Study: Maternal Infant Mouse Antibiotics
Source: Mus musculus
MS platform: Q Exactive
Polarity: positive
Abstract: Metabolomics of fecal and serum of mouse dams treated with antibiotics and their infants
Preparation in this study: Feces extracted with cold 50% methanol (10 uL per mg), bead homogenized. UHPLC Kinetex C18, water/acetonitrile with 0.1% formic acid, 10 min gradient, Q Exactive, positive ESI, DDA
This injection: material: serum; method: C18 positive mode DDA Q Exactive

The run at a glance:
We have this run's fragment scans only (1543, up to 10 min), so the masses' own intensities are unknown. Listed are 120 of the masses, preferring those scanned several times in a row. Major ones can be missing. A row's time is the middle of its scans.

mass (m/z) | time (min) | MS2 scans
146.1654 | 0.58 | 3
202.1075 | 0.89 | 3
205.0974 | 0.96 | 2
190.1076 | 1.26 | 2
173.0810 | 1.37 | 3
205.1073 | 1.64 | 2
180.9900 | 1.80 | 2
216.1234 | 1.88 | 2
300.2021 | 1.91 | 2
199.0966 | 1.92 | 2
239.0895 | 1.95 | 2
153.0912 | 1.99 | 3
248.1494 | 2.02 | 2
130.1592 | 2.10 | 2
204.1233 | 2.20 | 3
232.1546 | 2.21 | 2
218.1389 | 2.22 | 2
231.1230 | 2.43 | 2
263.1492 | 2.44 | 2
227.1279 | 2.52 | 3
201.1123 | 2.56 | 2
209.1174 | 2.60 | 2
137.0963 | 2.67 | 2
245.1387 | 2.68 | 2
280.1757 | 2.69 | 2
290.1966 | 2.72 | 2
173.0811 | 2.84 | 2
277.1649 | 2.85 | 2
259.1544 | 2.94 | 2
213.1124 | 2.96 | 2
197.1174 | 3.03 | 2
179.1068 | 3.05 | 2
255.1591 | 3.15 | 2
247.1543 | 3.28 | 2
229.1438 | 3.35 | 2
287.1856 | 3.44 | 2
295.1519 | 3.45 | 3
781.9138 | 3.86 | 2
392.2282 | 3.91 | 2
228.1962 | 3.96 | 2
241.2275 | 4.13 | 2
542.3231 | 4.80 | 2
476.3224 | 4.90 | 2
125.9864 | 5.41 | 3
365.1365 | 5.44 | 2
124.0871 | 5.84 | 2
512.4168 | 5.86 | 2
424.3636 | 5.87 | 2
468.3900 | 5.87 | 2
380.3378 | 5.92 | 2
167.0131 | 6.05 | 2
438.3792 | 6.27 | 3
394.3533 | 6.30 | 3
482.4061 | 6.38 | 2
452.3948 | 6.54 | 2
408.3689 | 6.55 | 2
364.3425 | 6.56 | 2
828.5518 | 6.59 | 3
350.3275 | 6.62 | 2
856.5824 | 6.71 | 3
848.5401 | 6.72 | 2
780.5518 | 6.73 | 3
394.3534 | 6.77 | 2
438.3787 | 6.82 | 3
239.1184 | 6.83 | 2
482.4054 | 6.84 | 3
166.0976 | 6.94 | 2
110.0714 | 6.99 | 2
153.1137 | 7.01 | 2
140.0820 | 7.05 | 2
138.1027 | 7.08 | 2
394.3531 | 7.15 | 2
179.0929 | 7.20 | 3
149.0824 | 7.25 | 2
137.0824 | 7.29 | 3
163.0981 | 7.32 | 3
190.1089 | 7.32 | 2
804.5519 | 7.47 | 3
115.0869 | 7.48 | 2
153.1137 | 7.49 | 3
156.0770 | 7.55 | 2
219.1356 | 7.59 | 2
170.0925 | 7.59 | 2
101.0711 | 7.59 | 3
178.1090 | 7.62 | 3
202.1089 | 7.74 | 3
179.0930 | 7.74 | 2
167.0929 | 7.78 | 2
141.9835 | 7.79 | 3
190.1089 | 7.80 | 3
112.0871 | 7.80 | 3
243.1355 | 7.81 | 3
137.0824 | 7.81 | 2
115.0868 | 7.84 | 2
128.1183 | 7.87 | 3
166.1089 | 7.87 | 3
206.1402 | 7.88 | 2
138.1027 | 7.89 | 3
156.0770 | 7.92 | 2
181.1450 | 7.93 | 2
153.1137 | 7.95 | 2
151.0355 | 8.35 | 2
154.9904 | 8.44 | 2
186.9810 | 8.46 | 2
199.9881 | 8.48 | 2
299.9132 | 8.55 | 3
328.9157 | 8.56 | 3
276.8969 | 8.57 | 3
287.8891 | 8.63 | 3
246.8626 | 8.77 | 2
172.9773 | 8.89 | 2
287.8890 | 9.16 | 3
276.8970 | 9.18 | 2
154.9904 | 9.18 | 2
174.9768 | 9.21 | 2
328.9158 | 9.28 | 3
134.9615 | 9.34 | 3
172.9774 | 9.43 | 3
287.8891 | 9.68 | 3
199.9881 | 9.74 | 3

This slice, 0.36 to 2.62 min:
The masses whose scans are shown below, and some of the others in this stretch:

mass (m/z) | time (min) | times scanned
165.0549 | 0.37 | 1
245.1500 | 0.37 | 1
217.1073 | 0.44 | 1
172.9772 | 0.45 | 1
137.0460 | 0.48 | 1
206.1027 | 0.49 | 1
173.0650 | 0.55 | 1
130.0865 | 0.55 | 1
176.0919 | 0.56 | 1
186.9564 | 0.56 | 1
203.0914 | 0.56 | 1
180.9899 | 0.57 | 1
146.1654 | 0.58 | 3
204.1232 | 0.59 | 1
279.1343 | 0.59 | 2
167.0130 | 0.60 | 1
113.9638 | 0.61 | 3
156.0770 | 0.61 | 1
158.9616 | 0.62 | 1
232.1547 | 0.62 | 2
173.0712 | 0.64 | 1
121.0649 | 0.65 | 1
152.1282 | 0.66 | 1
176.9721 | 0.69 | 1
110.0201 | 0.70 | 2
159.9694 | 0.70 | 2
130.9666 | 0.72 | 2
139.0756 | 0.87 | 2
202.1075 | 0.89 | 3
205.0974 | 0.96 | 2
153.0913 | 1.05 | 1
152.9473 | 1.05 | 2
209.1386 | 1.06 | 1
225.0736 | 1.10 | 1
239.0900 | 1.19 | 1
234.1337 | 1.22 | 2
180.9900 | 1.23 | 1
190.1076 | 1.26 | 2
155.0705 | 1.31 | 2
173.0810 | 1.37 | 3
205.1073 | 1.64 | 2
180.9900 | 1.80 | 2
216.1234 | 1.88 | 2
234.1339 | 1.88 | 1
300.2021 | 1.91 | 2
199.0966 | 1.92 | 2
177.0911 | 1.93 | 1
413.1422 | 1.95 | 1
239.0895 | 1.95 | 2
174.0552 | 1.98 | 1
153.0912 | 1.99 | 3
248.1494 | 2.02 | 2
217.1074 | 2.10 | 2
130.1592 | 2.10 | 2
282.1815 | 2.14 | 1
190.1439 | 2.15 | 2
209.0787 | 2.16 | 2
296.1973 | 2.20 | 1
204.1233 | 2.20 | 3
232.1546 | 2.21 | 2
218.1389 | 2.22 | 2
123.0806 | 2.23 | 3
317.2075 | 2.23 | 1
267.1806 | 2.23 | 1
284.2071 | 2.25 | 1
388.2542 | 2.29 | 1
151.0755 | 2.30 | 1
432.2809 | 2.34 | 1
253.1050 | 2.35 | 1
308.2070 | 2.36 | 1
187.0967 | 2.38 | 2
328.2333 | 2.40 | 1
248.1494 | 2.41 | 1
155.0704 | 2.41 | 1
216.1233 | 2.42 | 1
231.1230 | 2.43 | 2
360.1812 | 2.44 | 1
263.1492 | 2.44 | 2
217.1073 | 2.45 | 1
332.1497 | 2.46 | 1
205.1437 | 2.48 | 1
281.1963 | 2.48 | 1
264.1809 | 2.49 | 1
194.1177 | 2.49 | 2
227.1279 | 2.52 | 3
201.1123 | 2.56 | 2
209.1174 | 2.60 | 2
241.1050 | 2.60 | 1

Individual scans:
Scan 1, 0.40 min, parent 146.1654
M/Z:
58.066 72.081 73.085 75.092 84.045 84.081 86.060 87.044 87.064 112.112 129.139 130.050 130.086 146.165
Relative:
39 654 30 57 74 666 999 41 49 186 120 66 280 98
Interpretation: Likely spermidine, NCCCCNCCCN (C7H19N3, [M+H]+). Some main peaks are unassigned, so the spectrum may be mixed.

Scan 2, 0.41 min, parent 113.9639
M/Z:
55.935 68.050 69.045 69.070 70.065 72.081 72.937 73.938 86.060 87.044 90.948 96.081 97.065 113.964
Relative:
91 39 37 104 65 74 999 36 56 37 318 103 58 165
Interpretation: Likely iron adduct ion: FeC2H4NO+.

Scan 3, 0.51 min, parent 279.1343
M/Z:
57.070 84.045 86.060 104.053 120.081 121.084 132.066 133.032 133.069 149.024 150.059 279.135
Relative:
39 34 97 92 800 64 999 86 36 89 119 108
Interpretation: [M+H]+ of C14H18N2O4; probably NC(Cc1ccccc1)C(=O)N1CC(O)CC1C(=O)O or a near isomer. Class: Carboxylic acids and derivatives.

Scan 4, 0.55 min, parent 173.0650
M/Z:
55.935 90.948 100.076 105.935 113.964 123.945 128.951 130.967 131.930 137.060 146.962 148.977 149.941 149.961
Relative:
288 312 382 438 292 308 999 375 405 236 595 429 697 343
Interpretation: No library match. No formula scored well.

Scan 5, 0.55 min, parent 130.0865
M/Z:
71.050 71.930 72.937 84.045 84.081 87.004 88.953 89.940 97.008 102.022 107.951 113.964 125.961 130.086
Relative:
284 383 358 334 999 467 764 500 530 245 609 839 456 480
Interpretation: C6H12NO2+; most likely C6H11NO2 as [M+H]+. No structure assigned. Some main peaks are unassigned, so the spectrum may be mixed.

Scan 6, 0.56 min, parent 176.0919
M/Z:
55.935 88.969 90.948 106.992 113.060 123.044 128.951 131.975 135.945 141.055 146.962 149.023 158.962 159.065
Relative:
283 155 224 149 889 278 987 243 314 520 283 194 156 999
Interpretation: C7H14NO4+; most likely C7H10O4 as [M+NH4]+. No structure assigned. Some main peaks are unassigned, so the spectrum may be mixed.

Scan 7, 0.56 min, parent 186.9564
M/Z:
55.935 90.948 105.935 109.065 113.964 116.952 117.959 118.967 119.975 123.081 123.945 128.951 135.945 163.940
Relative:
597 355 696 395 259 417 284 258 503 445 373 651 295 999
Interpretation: Likely inorganic or metal-containing ion.

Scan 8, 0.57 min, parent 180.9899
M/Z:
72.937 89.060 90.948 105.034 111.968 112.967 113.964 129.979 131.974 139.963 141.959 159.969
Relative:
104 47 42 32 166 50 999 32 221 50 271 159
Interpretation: Likely inorganic or metal-containing ion.

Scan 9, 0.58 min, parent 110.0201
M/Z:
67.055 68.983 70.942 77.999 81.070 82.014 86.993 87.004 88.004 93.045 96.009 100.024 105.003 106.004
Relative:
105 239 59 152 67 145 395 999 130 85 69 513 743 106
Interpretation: Likely inorganic or metal-containing ion.

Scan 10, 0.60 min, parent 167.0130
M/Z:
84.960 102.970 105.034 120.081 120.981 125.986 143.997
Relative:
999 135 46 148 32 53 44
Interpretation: Likely calcium adduct ion: CaC5H7N2O2+.

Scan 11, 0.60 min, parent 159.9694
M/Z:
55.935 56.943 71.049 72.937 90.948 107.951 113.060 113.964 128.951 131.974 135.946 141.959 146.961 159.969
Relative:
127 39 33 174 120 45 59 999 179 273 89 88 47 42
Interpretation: Likely inorganic or metal-containing ion.

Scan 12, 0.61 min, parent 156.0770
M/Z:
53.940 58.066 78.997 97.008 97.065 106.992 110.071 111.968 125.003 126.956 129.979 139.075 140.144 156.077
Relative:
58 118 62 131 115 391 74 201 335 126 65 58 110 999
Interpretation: Tentative composition C6H10N3O2+. Some main peaks are unassigned, so the spectrum may be mixed.

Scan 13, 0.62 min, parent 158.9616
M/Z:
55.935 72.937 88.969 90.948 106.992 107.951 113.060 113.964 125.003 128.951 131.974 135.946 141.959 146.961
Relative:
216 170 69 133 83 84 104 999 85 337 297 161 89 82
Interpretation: Likely salt cluster ion.

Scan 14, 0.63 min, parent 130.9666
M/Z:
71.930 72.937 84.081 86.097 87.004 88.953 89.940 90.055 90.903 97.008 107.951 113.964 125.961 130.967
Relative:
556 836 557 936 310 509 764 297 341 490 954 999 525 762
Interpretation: Likely iron adduct ion: FeC2H5NO2+.

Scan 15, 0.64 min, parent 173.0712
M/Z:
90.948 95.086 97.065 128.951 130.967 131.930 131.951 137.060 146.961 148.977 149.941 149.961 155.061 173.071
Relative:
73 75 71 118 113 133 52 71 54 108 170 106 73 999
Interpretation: Tentative composition C10H9N2O+. Another ion of the same compound would help confirm this.

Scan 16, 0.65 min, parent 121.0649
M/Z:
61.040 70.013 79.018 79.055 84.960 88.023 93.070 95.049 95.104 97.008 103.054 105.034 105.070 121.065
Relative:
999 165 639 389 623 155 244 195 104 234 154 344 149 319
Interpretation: Ion formula C8H9O+; adduct and structure open.

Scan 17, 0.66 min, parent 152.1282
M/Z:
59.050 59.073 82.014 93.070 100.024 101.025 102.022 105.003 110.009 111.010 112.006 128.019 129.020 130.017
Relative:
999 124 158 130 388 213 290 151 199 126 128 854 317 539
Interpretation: C6H18NO3+; most likely C6H14O3 as [M+NH4]+. No structure assigned. Some main peaks are unassigned, so the spectrum may be mixed.

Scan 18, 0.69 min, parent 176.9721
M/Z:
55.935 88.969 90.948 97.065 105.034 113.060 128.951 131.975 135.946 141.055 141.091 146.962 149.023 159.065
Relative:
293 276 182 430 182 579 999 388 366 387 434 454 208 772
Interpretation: Likely iron adduct ion: FeC3H7NO4+.

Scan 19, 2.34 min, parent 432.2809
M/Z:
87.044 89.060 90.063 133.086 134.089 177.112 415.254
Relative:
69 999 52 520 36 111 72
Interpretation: Likely Nonaethylene glycol, OCCOCCOCCOCCOCCOCCOCCOCCOCCO (C18H38O10, [M+NH4]+).
Ranked candidates for C18H38O10 [M+NH4]+:
- Nonaethylene glycol, OCCOCCOCCOCCOCCOCCOCCOCCOCCO, p=86%
- not listed, p=14%

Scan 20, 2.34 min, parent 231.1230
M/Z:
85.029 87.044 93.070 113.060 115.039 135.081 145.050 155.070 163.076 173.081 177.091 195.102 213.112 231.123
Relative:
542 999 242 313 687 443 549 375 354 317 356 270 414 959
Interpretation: Tentative composition C11H19O5+.
Ranked candidates for C11H18O5 [M+H]+:
- CC1(C)OCC2OC3OC(C)(C)OC3C2O1, p=15%
- CC1(C)OCC(C2OC(C)(C)OC2C=O)O1, p=5%
- CC1(C)OC2COC3(COC(C)(C)O3)C2O1, p=4%
- CC1(C)OC2COC3OC(C)(C)OC3C2O1, p=4%
- not listed, p=72%

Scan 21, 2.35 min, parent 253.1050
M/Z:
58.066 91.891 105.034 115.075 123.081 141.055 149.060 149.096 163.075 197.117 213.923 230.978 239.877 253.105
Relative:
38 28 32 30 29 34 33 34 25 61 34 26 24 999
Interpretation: C11H18NaO5+; most likely C11H18O5 as [M+Na]+. No structure assigned. Another ion of the same compound would help confirm this.

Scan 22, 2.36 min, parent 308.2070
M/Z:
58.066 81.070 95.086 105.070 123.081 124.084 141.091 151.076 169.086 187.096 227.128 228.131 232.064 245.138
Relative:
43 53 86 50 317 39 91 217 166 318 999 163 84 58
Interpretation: C14H30NO6+; most likely C14H26O6 as [M+NH4]+. No structure assigned.

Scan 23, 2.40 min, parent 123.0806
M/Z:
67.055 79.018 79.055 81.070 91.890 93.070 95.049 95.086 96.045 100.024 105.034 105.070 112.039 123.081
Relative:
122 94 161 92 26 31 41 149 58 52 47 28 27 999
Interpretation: C8H11O+; most likely C8H10O as [M+H]+. No structure assigned.

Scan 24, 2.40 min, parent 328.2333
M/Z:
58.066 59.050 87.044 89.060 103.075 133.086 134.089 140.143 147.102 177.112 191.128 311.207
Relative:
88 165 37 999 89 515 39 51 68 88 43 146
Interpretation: [M+NH4]+ of C14H30O7; best candidate, uncertain: COCCOCCOCCOCCOCCOCCOC. Class: Organooxygen compounds.
Ranked candidates for C14H30O7 [M+NH4]+:
- COCCOCCOCCOCCOCCOCCOC, p=59%
- not listed, p=41%

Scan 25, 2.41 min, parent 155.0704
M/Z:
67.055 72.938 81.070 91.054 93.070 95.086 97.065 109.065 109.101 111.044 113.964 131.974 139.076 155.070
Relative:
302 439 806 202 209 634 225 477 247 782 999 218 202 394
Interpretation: Ion formula C8H11O3+; adduct and structure open.

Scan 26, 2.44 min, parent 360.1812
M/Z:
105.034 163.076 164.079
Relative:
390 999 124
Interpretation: [M+NH4]+ of C20H22O5; best candidate, uncertain: Di(propylene glycol) dibenzoate, CC(COCC(C)OC(=O)c1ccccc1)OC(=O)c1ccccc1. Class: Benzene and substituted derivatives.
Ranked candidates for C20H22O5 [M+NH4]+:
- Di(propylene glycol) dibenzoate, CC(COCC(C)OC(=O)c1ccccc1)OC(=O)c1ccccc1, p=63%
- 2-(2-benzoyloxypropoxy)propyl benzoate, CC(COC(=O)c1ccccc1)OCC(C)OC(=O)c1ccccc1, p=14%
- 2-(1-benzoyloxypropan-2-yloxy)propyl benzoate, CC(COC(=O)c1ccccc1)OC(C)COC(=O)c1ccccc1, p=6%
- 3-(3-benzoyloxypropoxy)propyl benzoate, O=C(OCCCOCCCOC(=O)c1ccccc1)c1ccccc1, p=4%
- not listed, p=13%

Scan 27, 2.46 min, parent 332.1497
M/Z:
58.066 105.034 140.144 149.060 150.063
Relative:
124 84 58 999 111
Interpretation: [M+NH4]+ of C18H18O5; probably Diethylene glycol dibenzoate, O=C(OCCOCCOC(=O)c1ccccc1)c1ccccc1 or a near isomer. Class: Benzene and substituted derivatives.
Ranked candidates for C18H18O5 [M+NH4]+:
- Diethylene glycol dibenzoate, O=C(OCCOCCOC(=O)c1ccccc1)c1ccccc1, p=48%
- not listed, p=52%

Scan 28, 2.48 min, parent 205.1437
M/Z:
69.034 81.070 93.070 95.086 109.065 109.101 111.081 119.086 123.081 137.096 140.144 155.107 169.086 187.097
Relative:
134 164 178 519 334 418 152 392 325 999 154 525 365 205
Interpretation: C10H21O4+; most likely C10H20O4 as [M+H]+. No structure assigned.

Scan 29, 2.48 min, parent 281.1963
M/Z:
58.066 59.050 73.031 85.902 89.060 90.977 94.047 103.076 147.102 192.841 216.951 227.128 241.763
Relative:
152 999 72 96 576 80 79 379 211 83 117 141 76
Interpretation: C13H29O6+; most likely C13H28O6 as [M+H]+. No structure assigned.

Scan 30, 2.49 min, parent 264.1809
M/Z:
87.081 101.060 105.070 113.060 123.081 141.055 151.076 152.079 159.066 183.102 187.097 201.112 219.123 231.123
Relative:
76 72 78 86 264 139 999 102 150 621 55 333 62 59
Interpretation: C12H26NO5+; most likely C12H22O5 as [M+NH4]+. No structure assigned.

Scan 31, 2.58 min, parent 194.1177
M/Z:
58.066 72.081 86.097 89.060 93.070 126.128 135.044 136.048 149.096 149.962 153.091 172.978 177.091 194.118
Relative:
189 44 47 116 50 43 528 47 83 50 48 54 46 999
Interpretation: Tentative composition C11H16NO2+.
Ranked candidates for C11H16NO2 [M]+:
- (3-carboxyphenyl)methyl-trimethylazanium, C[N+](C)(C)Cc1cccc(C(=O)O)c1, p=35%
- (4-carboxyphenyl)methyl-trimethylazanium, C[N+](C)(C)Cc1ccc(C(=O)O)cc1, p=5%
- not listed, p=60%

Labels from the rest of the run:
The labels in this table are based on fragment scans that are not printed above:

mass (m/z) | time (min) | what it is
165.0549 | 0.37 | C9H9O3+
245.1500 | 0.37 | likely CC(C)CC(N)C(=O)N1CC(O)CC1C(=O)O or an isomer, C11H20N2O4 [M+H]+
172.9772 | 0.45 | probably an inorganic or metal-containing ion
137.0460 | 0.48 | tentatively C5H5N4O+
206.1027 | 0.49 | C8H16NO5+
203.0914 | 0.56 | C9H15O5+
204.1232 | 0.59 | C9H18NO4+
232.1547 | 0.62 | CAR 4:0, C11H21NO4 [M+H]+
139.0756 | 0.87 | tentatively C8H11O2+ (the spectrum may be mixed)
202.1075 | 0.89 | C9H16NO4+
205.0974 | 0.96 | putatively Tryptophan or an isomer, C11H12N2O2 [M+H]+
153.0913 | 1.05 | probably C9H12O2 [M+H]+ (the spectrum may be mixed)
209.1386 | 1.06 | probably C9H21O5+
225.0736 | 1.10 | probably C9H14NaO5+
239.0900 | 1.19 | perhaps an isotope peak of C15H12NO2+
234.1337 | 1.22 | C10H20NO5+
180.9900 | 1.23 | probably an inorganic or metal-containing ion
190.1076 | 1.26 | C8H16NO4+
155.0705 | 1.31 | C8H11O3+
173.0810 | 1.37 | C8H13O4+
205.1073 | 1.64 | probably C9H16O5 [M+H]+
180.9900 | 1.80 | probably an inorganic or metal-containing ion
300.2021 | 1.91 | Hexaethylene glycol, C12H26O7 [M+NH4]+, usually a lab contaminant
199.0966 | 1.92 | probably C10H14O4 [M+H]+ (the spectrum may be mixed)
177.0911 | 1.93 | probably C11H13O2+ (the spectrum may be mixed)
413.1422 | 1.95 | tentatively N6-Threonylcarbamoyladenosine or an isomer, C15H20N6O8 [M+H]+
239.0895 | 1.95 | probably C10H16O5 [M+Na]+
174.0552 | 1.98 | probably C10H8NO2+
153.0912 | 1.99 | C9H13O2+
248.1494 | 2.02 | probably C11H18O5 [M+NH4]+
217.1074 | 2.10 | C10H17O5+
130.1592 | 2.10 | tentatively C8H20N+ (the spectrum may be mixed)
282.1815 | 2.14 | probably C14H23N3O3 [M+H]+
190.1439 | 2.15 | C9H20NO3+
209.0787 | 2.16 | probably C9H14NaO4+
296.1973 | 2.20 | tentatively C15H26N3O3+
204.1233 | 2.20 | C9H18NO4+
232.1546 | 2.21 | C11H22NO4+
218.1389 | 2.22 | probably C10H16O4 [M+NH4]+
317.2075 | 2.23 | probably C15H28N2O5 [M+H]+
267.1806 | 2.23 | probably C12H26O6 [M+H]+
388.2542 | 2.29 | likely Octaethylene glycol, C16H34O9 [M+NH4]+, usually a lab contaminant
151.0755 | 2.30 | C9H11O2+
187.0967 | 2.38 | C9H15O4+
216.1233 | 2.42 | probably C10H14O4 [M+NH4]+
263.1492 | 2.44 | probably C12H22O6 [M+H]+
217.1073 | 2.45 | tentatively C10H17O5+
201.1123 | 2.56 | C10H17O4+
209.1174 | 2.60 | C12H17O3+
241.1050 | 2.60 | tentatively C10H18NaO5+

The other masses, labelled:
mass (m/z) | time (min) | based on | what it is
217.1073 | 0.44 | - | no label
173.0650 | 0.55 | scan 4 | no label
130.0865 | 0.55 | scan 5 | probably C6H11NO2 [M+H]+ (the spectrum may be mixed)
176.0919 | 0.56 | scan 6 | probably C7H10O4 [M+NH4]+ (the spectrum may be mixed)
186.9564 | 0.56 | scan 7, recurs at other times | probably an inorganic or metal-containing ion (perhaps background, or a peak's tail)
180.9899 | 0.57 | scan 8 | probably an inorganic or metal-containing ion
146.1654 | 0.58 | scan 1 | likely spermidine, C7H19N3 [M+H]+ (the spectrum may be mixed)
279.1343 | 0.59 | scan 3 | likely NC(Cc1ccccc1)C(=O)N1CC(O)CC1C(=O)O or an isomer, C14H18N2O4 [M+H]+
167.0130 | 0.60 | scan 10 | probably a calcium adduct ion
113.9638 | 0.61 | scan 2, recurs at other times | probably an iron adduct ion (perhaps background, or a peak's tail)
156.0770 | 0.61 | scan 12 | tentatively C6H10N3O2+ (the spectrum may be mixed)
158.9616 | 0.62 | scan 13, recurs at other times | probably a salt cluster ion (perhaps background, or a peak's tail)
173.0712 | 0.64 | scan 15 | tentatively C10H9N2O+
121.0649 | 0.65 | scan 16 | probably C8H9O+
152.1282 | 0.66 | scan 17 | probably C6H14O3 [M+NH4]+ (the spectrum may be mixed)
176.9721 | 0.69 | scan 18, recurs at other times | probably an iron adduct ion (perhaps background, or a peak's tail)
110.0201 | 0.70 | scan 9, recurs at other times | probably an inorganic or metal-containing ion (perhaps background, or a peak's tail)
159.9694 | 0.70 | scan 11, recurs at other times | probably an inorganic or metal-containing ion (perhaps background, or a peak's tail)
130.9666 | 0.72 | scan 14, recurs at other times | probably an iron adduct ion (perhaps background, or a peak's tail)
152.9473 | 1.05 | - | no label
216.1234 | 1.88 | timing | probably [M+NH4]+ of the molecule that gives 199.0966 (C10H14O4)
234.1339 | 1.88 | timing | probably [M+NH4]+ of the molecule that gives 239.0895 (C10H16O5)
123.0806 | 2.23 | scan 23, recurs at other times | probably C8H10O [M+H]+ (perhaps background, or a peak's tail)
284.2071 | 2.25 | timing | probably [M+NH4]+ of the molecule that gives 267.1806 (C12H26O6)
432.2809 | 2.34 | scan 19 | likely Nonaethylene glycol, C18H38O10 [M+NH4]+, usually a lab contaminant
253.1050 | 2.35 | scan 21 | probably C11H18O5 [M+Na]+
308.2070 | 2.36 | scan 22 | probably C14H26O6 [M+NH4]+
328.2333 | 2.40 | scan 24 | tentatively COCCOCCOCCOCCOCCOCCOC, C14H30O7 [M+NH4]+, usually a lab contaminant
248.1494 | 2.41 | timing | probably [M+NH4]+ of the molecule that gives 253.1050 (C11H18O5)
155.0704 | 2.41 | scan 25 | C8H11O3+
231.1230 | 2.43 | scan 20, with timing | probably [M+H]+ of the molecule that gives 253.1050 (C11H18O5)
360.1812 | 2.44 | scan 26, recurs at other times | tentatively Di(propylene glycol) dibenzoate, C20H22O5 [M+NH4]+, usually a lab contaminant (perhaps background, or a peak's tail)
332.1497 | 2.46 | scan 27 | likely Diethylene glycol dibenzoate or an isomer, C18H18O5 [M+NH4]+, usually a lab contaminant
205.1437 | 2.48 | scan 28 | probably C10H20O4 [M+H]+
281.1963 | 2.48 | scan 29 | probably C13H28O6 [M+H]+
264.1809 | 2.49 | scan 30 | probably C12H22O5 [M+NH4]+
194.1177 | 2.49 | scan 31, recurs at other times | tentatively C11H16NO2+ (perhaps background, or a peak's tail)
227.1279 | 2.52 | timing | probably [M+H-2H2O]+ of the molecule that gives 263.1492 (C12H22O6)

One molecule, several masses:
- At 1.92 min, 2 masses probably come from one molecule, C10H14O4: 199.0966 [M+H]+ and 216.1234 [M+NH4]+.
- At 1.95 min, 2 masses probably come from one molecule, C10H16O5: 239.0895 [M+Na]+ and 234.1339 [M+NH4]+.
- At 2.23 min, 2 masses probably come from one molecule, C12H26O6: 267.1806 [M+H]+ and 284.2071 [M+NH4]+.
- At 2.35 min, 3 masses probably come from one molecule, C11H18O5: 253.1050 [M+Na]+, 231.1230 [M+H]+ and 248.1494 [M+NH4]+.
- At 2.44 min, 2 masses probably come from one molecule, C12H22O6: 263.1492 [M+H]+ and 227.1279 [M+H-2H2O]+.